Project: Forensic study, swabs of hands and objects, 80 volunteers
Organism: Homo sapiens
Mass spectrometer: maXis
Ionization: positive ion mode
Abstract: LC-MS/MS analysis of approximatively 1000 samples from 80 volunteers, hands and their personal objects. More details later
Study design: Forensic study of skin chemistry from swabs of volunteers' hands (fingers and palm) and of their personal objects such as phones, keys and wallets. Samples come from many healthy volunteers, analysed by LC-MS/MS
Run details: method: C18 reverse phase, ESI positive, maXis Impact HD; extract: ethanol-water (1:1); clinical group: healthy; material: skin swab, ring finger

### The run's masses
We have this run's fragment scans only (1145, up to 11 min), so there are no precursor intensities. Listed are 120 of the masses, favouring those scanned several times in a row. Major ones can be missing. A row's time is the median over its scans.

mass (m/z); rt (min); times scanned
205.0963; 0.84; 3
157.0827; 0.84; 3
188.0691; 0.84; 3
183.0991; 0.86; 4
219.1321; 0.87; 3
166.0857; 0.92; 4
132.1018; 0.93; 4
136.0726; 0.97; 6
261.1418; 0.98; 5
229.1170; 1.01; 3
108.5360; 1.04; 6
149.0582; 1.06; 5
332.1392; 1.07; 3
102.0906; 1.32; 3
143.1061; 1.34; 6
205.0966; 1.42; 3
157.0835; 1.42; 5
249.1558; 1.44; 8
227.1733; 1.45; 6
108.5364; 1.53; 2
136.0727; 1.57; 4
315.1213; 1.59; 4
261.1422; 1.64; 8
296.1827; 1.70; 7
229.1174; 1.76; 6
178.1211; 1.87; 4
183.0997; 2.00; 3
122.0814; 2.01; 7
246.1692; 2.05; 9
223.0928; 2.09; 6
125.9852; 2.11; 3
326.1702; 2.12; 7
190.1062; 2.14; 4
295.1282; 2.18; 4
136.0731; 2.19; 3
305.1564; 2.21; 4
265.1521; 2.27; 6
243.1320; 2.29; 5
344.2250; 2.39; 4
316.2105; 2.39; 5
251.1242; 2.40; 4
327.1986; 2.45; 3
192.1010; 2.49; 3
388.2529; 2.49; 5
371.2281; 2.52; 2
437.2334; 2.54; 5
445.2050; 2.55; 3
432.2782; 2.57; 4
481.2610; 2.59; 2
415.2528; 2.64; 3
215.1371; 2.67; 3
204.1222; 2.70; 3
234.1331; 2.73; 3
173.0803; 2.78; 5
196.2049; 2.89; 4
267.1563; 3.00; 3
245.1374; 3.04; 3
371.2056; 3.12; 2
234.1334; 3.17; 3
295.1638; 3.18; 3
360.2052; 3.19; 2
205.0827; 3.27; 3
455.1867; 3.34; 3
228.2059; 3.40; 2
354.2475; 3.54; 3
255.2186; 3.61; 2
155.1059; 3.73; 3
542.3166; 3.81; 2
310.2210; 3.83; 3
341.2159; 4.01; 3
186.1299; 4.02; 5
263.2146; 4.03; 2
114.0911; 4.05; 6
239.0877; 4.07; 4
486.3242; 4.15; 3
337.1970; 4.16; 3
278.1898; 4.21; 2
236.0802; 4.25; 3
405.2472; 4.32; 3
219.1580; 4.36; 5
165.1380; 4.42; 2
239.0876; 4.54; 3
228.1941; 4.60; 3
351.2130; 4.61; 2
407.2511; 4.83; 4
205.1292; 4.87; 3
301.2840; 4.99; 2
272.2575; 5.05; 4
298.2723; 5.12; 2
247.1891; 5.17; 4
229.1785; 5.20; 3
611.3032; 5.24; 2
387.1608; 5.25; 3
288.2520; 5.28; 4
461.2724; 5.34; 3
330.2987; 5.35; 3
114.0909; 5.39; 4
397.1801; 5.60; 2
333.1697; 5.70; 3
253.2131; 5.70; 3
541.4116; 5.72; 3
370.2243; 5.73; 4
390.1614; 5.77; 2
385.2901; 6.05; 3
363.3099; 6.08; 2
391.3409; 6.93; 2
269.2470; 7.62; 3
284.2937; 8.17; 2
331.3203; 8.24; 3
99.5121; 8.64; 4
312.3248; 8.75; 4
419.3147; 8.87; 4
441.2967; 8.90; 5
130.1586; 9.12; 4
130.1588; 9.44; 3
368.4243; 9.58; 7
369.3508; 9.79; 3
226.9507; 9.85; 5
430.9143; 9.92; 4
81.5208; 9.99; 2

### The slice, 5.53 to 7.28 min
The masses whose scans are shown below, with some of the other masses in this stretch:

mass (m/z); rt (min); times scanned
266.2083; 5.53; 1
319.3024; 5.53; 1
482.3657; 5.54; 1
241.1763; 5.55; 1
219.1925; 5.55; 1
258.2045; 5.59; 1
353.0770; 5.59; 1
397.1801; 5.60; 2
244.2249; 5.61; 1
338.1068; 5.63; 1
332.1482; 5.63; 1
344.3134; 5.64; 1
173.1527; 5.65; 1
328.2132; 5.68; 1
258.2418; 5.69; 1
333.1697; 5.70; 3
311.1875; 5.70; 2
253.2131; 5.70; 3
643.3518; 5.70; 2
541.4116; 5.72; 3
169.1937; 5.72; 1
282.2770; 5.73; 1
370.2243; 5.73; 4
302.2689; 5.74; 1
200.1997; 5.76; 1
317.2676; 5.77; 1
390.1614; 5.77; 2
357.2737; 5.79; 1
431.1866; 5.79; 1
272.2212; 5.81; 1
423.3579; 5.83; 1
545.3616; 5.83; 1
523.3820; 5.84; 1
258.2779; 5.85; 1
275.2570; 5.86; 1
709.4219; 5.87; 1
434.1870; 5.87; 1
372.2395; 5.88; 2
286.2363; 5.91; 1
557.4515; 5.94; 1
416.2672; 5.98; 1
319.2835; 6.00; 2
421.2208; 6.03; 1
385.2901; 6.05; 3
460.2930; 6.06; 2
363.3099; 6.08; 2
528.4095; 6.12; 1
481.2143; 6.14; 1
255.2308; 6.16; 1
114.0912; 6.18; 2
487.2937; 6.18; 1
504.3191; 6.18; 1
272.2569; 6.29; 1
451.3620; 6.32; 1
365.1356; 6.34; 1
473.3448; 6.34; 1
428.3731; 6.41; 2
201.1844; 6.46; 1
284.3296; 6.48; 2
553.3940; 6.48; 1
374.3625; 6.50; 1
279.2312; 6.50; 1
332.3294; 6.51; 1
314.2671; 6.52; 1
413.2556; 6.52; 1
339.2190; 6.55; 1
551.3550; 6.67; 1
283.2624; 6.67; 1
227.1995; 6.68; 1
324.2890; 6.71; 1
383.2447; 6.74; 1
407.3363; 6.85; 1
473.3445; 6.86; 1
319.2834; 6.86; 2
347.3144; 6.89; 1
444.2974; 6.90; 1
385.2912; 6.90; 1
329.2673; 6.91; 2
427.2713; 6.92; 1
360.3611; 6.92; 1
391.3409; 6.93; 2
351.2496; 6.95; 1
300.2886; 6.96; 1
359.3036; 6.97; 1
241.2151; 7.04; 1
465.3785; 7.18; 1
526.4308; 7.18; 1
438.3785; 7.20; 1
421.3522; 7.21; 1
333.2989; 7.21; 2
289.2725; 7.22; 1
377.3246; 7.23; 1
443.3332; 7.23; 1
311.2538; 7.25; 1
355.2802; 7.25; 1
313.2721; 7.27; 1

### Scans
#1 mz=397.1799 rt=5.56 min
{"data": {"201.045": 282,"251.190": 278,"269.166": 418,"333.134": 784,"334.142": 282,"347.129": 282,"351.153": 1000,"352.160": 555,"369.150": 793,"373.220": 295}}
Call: Precursor loses C2H4 to 369.150, CH3NO to 352.160.

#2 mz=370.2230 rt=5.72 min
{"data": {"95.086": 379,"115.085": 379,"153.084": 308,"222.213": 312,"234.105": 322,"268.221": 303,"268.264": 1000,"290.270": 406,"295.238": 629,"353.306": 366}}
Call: Low-mass fragments fit 95.086 C7H11+.

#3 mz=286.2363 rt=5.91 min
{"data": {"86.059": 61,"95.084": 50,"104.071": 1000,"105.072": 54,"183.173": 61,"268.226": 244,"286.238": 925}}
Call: Level 3: related to the [M+H]+ ion of Thr-C12:0, CCCCCCCCCCCC(=O)NC(C(=O)O)C(C)O, with -O (-15.9949 Da). Likely C16H31NO3, observed as [M+H]+. Probably one oxygen fewer (a deoxy form); the site is not known. The scaffold is a hypothesis.
Peaks:
- 286.238 = C16H32NO3+ (precursor)
- 268.226 = C16H30NO2+ (loss of H2O)
- 183.173 = C12H23O+
- 104.071 = C4H10NO2+
- 95.084 = C7H11+
- 86.059 = C4H8NO+

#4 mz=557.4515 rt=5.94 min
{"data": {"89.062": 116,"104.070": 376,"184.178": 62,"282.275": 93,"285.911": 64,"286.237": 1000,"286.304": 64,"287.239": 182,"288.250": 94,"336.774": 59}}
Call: Tentative composition C31H61N2O6+. (p = 0.57).
Peaks:
- 286.237 = C16H32NO3+
- 104.070 = C4H10NO2+

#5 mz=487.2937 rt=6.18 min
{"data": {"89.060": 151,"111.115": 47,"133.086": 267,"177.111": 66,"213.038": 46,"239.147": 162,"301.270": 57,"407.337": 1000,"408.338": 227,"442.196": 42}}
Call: [M+H]+ of C22H46O9S; probably C12-alkyl-5-ethoxy-sulfate, CCCCCCCCCCCCOCCOCCOCCOCCOCCOS(=O)(=O)O or a near isomer. (p = 0.72).
Peaks:
- 407.337 = C22H47O6+ (loss of SO3)
- 239.147 = C10H23O6+
- 177.111 = C8H17O4+
- 133.086 = C6H13O3+
- 111.115 = C8H15+
- 89.060 = C4H9O2+

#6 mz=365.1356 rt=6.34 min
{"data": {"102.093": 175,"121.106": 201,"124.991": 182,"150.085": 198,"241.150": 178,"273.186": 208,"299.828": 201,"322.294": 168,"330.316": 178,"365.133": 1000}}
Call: Ion formula C20H22NaO5+; adduct and structure open. Another ion of the same compound would help confirm this. Some main peaks are unassigned, so the spectrum may be mixed.

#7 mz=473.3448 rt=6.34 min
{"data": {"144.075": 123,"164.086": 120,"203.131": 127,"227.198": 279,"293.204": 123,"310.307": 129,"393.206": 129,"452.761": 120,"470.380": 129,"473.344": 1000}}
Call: Tentative composition C24H50NaO7+. Another ion of the same compound would help confirm this.

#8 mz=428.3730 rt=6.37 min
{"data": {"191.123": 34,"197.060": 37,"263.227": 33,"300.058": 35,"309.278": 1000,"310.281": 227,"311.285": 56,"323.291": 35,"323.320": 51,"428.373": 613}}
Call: Tentative composition C25H50NO4+. This scan alone may not settle the call. (p = 0.89).
Peaks:
- 428.373 = C25H50NO4+ (precursor)
- 309.278 = C20H37O2+

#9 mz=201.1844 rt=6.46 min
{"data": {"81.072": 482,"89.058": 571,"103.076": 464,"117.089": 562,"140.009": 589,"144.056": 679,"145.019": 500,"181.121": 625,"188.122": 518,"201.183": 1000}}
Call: Likely formula C12H24O2 ([M+H]+, ion C12H25O2+). Some main peaks are unassigned, so the spectrum may be mixed.

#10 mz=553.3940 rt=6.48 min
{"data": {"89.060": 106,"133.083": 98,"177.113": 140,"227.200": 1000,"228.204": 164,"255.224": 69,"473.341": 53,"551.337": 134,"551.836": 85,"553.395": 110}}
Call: Tentative composition C28H57O10+. (p = 0.64).
Ranked candidates for C28H56O10 [M+H]+:
- CCCCCCCCCCCC(=O)OCCOCCOCCOCCOCCOCCOCCOCCO 0.38
- CCCCCCCCCCCCOCCOCCOCCOCCOCCOCCC(=O)OCC(O)CO 0.04
- none of these 0.58
Peaks:
- 553.395 = C28H57O10+ (precursor)
- 227.200 = C14H27O2+
- 177.113 = C8H17O4+
- 89.060 = C4H9O2+

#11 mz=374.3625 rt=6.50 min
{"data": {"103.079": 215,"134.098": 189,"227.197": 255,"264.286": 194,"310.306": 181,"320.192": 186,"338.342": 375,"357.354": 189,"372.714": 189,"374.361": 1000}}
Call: Tentative composition C22H48NO3+. Some main peaks are unassigned, so the spectrum may be mixed.

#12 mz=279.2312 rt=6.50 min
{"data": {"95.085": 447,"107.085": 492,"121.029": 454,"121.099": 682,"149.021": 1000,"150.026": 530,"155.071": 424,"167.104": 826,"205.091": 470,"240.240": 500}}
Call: Low-mass fragments fit 107.085 C8H11+, 95.085 C7H11+.

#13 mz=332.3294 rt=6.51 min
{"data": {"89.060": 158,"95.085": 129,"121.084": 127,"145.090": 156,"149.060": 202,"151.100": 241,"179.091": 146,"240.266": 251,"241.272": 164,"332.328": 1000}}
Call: [M]+ of C23H42N; probably Benzyl-dimethyl-tetradecylammonium, CCCCCCCCCCCCCC[N+](C)(C)Cc1ccccc1 or a near isomer. Some main peaks are unassigned, so the spectrum may be mixed.

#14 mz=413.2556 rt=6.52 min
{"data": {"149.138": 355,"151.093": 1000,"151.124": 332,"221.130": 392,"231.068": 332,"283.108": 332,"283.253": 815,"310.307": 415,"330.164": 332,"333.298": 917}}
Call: Tentative composition C19H41O7S+. This scan alone may not settle the call. Some main peaks are unassigned, so the spectrum may be mixed.

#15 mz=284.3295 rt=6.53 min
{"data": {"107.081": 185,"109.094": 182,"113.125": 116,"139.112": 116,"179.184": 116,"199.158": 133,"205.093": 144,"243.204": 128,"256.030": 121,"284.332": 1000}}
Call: Tentative composition C19H42N+. This scan alone may not settle the call. Some main peaks are unassigned, so the spectrum may be mixed.

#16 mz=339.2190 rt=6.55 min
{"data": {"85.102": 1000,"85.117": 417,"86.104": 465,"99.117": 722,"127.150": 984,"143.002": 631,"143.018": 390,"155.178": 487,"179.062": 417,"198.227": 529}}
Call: Low-mass fragments fit 99.117 C7H15+.

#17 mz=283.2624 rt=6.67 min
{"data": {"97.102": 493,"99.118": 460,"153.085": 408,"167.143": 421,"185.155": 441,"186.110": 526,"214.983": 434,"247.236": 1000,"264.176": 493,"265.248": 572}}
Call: Ion formula C18H35O2+; adduct and structure open. Some main peaks are unassigned, so the spectrum may be mixed.

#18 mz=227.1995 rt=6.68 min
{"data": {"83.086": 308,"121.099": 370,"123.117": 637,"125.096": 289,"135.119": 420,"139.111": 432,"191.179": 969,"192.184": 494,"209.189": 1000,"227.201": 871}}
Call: [M+H]+ of C14H26O2; a weak lead is delta-Tetradecalactone, CCCCCCCCCC1CCCC(=O)O1 or something close to it.

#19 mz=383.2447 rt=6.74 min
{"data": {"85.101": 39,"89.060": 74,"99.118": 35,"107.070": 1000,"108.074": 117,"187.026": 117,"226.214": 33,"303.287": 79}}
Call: [M+H]+ of C18H38O6S; probably 2-(2-tetradecoxyethoxy)ethyl hydrogen sulfate, CCCCCCCCCCCCCCOCCOCCOS(=O)(=O)O or a near isomer. (p = 0.73).
Peaks:
- 303.287 = C18H39O3+ (loss of SO3)
- 187.026 = C4H11O6S+
- 107.070 = C4H11O3+
- 89.060 = C4H9O2+

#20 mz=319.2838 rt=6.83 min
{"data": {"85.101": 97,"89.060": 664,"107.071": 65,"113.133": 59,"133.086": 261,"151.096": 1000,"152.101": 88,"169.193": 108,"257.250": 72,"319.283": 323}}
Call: Likely formula C18H38O4 ([M+H]+, ion C18H39O4+). (p = 0.97).
Peaks:
- 319.283 = C18H39O4+ (precursor)
- 169.193 = C12H25+
- 151.096 = C6H15O4+
- 113.133 = C8H17+
- 107.071 = C4H11O3+
- 85.101 = C6H13+

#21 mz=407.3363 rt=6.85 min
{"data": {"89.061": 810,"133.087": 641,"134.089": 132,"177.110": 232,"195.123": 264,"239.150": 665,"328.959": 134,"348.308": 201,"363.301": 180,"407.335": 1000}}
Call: Ion formula C22H47O6+; adduct and structure open.

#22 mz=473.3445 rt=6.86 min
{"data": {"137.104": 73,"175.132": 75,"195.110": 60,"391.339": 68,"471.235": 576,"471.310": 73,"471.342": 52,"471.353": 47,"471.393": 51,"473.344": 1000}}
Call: Tentative composition C24H50NaO7+. Another ion of the same compound would help confirm this.

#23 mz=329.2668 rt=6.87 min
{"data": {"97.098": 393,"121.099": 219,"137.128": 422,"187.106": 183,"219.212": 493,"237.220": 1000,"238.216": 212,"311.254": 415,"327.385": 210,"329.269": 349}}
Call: Probably MG 16:1, C19H36O4, as [M+H]+. Some main peaks are unassigned, so the spectrum may be mixed.

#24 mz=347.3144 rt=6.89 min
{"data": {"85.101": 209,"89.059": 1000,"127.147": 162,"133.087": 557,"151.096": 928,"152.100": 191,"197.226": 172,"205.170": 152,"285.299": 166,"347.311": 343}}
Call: Likely formula C20H42O4 ([M+H]+, ion C20H43O4+).

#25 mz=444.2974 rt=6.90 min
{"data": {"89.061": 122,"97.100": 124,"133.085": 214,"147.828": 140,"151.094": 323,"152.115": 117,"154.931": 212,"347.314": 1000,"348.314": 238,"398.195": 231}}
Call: Tentative composition C20H46NO7S+.

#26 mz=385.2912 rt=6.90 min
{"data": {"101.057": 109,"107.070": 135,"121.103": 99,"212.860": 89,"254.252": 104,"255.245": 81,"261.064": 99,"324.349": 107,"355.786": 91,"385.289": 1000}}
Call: [M+Na]+ of C20H42O5; a weak lead is 3,6,9,12-Tetraoxatetracosan-1-ol, CCCCCCCCCCCCOCCOCCOCCOCCO or something close to it.

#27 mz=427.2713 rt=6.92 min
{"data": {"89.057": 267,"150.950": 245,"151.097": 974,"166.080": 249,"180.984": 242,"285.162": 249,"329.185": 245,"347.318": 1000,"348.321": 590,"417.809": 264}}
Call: Ion formula C20H43O7S+; adduct and structure open. This scan alone may not settle the call. Some main peaks are unassigned, so the spectrum may be mixed.

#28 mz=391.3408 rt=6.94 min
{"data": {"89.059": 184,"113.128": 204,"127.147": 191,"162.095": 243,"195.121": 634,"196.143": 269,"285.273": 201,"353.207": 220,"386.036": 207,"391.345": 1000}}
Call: Low-mass fragments fit 127.147 C9H19+, 89.059 C4H9O2+. Commonly read as 89.059 (polyethylene glycol unit), though other structures fit.

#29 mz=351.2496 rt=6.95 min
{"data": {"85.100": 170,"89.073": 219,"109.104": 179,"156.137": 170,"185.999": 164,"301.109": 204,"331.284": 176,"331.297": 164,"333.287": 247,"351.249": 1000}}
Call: Appears at about the same time as scan 23, and the two masses fit one molecule, C19H36O4, as [M+H]+ there and [M+Na]+ here. That would make the ion C19H36NaO4+.

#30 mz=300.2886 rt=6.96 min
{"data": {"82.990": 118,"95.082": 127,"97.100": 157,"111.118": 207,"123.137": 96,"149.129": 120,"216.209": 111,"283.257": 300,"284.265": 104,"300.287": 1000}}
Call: Ion formula C18H38NO2+; adduct and structure open.

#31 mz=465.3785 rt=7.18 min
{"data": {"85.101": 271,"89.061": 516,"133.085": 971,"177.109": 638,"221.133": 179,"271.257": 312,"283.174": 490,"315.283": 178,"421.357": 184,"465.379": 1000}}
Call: Tentative composition C25H53O7+. This scan alone may not settle the call.

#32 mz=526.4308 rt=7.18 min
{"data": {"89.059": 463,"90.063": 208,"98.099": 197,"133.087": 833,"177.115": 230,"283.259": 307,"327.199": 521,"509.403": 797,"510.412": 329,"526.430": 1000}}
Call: Tentative composition C27H60NO8+. This spectrum alone may not be enough to confirm it.

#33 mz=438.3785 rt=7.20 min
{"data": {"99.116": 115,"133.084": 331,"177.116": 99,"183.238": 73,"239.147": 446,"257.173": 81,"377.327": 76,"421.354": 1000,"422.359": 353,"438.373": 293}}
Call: Likely formula C23H48O6 ([M+NH4]+, ion C23H52NO6+). This scan alone may not settle the call. (p = 0.84).
Ranked candidates for C23H48O6 [M+NH4]+:
- 2-[2-[2-[2-(2-tridecoxyethoxy)ethoxy]ethoxy]ethoxy]ethanol, CCCCCCCCCCCCCOCCOCCOCCOCCOCCO 0.30
- none of these 0.70
Peaks:
- 438.373 = C23H52NO6+ (precursor)
- 421.354 = C23H49O6+ (loss of NH3)
- 377.327 = C21H45O5+ (loss of C2H7NO)
- 239.147 = C10H23O6+
- 99.116 = C7H15+

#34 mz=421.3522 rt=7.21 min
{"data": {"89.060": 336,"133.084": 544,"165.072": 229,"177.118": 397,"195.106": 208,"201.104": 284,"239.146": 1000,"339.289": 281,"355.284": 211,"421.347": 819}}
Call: Appears at about the same time as scan 33, and together they fit one molecule, C23H48O6, as [M+NH4]+ there and [M+H]+ here. Without that clue: Low-mass fragments fit 89.060 C4H9O2+. Commonly read as 89.060 (polyethylene glycol unit), though other structures fit.

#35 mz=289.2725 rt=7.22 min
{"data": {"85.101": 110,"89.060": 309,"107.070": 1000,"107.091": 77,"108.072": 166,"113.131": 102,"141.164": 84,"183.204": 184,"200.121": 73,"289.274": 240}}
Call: Tentative composition C17H37O3+. This spectrum alone may not be enough to confirm it. (p = 0.62).
Peaks:
- 289.274 = C17H37O3+ (precursor)
- 141.164 = C10H21+
- 107.070 = C4H11O3+
- 85.101 = C6H13+

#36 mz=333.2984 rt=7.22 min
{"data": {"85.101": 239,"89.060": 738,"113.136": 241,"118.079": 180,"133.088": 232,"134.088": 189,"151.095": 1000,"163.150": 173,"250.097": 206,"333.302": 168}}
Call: Low-mass fragments fit 89.060 C4H9O2+, 85.101 C6H13+. Commonly read as 89.060 (polyethylene glycol unit), though other structures fit.

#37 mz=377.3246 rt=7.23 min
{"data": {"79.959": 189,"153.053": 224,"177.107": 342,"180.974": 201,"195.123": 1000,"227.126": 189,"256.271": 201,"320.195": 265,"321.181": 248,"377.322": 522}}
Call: Tentative composition C21H45O5+. Some main peaks are unassigned, so the spectrum may be mixed.

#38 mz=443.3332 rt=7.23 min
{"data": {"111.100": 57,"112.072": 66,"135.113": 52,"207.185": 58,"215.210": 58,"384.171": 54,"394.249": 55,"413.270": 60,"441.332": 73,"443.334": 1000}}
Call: Elutes with scan 33, and the two masses fit one molecule, C23H48O6, as [M+NH4]+ there and [M+Na]+ here. That would make the ion C23H48NaO6+.

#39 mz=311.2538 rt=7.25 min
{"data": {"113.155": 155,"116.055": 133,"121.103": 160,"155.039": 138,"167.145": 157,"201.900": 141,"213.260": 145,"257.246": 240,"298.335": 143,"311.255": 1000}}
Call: Ion formula C17H36NaO3+; adduct and structure open. Another ion of the same compound would help confirm this.

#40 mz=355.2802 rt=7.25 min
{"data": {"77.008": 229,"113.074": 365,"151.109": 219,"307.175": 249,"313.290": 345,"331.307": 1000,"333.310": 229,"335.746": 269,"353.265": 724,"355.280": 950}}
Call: Tentative composition C19H40NaO4+. Another ion of the same compound would help confirm this. Some main peaks are unassigned, so the spectrum may be mixed.

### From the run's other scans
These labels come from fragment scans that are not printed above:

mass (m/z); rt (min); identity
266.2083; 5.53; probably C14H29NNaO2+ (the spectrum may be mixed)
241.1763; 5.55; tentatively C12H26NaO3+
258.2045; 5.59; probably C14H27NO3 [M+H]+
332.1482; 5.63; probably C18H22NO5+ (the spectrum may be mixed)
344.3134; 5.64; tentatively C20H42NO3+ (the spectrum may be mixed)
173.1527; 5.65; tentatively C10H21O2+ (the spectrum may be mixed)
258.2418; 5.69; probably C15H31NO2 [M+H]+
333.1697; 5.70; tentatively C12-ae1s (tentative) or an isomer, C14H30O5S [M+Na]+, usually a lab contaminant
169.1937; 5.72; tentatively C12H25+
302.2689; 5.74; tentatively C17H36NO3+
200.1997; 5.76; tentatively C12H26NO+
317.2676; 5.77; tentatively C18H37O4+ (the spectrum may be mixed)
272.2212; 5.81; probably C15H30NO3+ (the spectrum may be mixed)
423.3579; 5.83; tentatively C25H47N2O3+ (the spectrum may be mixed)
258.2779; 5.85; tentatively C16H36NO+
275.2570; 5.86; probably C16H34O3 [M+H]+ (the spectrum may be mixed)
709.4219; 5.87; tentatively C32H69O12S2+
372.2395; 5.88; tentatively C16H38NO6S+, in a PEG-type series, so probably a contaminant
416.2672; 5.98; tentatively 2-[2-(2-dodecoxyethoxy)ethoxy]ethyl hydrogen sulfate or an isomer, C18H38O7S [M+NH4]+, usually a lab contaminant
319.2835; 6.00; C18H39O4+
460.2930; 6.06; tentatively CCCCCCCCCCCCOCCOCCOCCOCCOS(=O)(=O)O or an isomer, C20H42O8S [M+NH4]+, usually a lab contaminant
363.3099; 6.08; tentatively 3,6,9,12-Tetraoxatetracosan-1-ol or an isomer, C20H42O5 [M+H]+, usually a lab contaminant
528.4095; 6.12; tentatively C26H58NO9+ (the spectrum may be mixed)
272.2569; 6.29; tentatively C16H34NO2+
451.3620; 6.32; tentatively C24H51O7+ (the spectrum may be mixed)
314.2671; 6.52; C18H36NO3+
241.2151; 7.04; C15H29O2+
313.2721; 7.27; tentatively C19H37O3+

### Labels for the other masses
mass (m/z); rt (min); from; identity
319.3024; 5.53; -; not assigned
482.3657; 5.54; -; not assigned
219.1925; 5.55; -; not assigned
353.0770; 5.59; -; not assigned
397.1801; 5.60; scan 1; not assigned
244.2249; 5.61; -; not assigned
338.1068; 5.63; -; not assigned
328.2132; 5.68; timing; probably [M+NH4]+ of the molecule that gives 333.1697 (tentatively C12-ae1s (tentative) or an isomer), usually a lab contaminant
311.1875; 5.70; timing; probably [M+H]+ of the molecule that gives 333.1697 (tentatively C12-ae1s (tentative) or an isomer), usually a lab contaminant
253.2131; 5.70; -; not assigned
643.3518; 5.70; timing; probably [2M+Na]+ of the molecule that gives 333.1697 (tentatively C12-ae1s (tentative) or an isomer), usually a lab contaminant
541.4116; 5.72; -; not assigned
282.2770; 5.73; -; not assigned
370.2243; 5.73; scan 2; not assigned
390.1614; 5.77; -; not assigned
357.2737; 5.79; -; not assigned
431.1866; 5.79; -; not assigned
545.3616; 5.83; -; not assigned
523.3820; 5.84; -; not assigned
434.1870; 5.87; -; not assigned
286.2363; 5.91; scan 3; probably C16H31NO3 [M+H]+
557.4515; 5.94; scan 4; tentatively C31H61N2O6+
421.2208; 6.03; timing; probably [M+Na]+ of the molecule that gives 416.2672 (C18H38O7S), usually a lab contaminant
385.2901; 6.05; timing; probably [M+Na]+ of the molecule that gives 363.3099 (tentatively 3,6,9,12-Tetraoxatetracosan-1-ol or an isomer), usually a lab contaminant
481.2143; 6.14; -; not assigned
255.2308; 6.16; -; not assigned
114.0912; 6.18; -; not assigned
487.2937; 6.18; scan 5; likely C12-alkyl-5-ethoxy-sulfate or an isomer, C22H46O9S [M+H]+, usually a lab contaminant
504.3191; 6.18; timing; probably [M+NH4]+ of the molecule that gives 487.2937 (likely C12-alkyl-5-ethoxy-sulfate or an isomer), usually a lab contaminant
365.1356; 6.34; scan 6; probably C20H22NaO5+ (the spectrum may be mixed)
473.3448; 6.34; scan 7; tentatively C24H50NaO7+
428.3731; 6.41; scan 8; tentatively C25H50NO4+
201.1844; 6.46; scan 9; probably C12H24O2 [M+H]+ (the spectrum may be mixed)
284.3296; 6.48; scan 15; tentatively C19H42N+ (the spectrum may be mixed)
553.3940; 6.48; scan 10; tentatively C28H57O10+
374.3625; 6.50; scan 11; tentatively C22H48NO3+ (the spectrum may be mixed)
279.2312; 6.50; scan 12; not assigned
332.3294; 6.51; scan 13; likely Benzyl-dimethyl-tetradecylammonium or an isomer, C23H42N [M]+ (the spectrum may be mixed), usually a lab contaminant
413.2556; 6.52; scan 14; tentatively C19H41O7S+ (the spectrum may be mixed)
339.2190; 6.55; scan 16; not assigned
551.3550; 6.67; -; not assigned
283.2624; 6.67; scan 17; probably C18H35O2+ (the spectrum may be mixed)
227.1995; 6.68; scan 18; tentatively delta-Tetradecalactone or an isomer, C14H26O2 [M+H]+
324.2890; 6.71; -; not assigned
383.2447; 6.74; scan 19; likely 2-(2-tetradecoxyethoxy)ethyl hydrogen sulfate or an isomer, C18H38O6S [M+H]+, usually a lab contaminant
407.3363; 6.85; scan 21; probably C22H47O6+
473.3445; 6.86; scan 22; tentatively C24H50NaO7+
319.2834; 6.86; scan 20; probably C18H38O4 [M+H]+
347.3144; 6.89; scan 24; probably C20H42O4 [M+H]+
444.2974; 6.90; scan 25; tentatively C20H46NO7S+
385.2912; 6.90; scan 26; tentatively 3,6,9,12-Tetraoxatetracosan-1-ol or an isomer, C20H42O5 [M+Na]+, usually a lab contaminant
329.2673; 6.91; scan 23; likely MG 16:1, C19H36O4 [M+H]+ (the spectrum may be mixed)
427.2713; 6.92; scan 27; probably C20H43O7S+ (the spectrum may be mixed)
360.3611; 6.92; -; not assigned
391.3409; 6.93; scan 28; not assigned
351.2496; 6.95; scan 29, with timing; probably [M+Na]+ of the molecule that gives 329.2673 (likely MG 16:1)
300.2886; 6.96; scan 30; probably C18H38NO2+
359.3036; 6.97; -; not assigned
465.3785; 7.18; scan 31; tentatively C25H53O7+, in a PEG-type series, so probably a contaminant
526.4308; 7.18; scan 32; tentatively C27H60NO8+
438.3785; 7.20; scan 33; probably C23H48O6 [M+NH4]+
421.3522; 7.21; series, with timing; probably [M+H]+ of the molecule that gives 438.3785 (C23H48O6)
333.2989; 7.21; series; likely an ethoxylated polymer, in a series 44.026 Da apart in neutral mass
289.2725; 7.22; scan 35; tentatively C17H37O3+, in a PEG-type series, so probably a contaminant
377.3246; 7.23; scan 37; tentatively C21H45O5+ (the spectrum may be mixed), in a PEG-type series, so probably a contaminant
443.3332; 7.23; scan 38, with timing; probably [M+Na]+ of the molecule that gives 438.3785 (C23H48O6)
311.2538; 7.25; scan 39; probably C17H36NaO3+
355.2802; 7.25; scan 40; tentatively C19H40NaO4+ (the spectrum may be mixed)

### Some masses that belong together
- At 5.70 min, 4 masses probably come from one molecule, tentatively C12-ae1s (tentative) or an isomer (C14H30O5S), usually a lab contaminant: 333.1697 [M+Na]+, 311.1875 [M+H]+, 328.2132 [M+NH4]+ and 643.3518 [2M+Na]+.
- At 5.98 min, 2 masses probably come from one molecule, tentatively 2-[2-(2-dodecoxyethoxy)ethoxy]ethyl hydrogen sulfate or an isomer (C18H38O7S), usually a lab contaminant: 416.2672 [M+NH4]+ and 421.2208 [M+Na]+.
- At 6.08 min, 2 masses probably come from one molecule, tentatively 3,6,9,12-Tetraoxatetracosan-1-ol or an isomer (C20H42O5), usually a lab contaminant: 363.3099 [M+H]+ and 385.2901 [M+Na]+.
- At 6.18 min, 2 masses probably come from one molecule, likely C12-alkyl-5-ethoxy-sulfate or an isomer (C22H46O9S), usually a lab contaminant: 487.2937 [M+H]+ and 504.3191 [M+NH4]+.
- At 6.91 min, 2 masses probably come from one molecule, likely MG 16:1 (C19H36O4): 329.2673 [M+H]+ and 351.2496 [M+Na]+.
- At 7.20 min, 3 masses probably come from one molecule, C23H48O6: 438.3785 [M+NH4]+, 421.3522 [M+H]+ and 443.3332 [M+Na]+.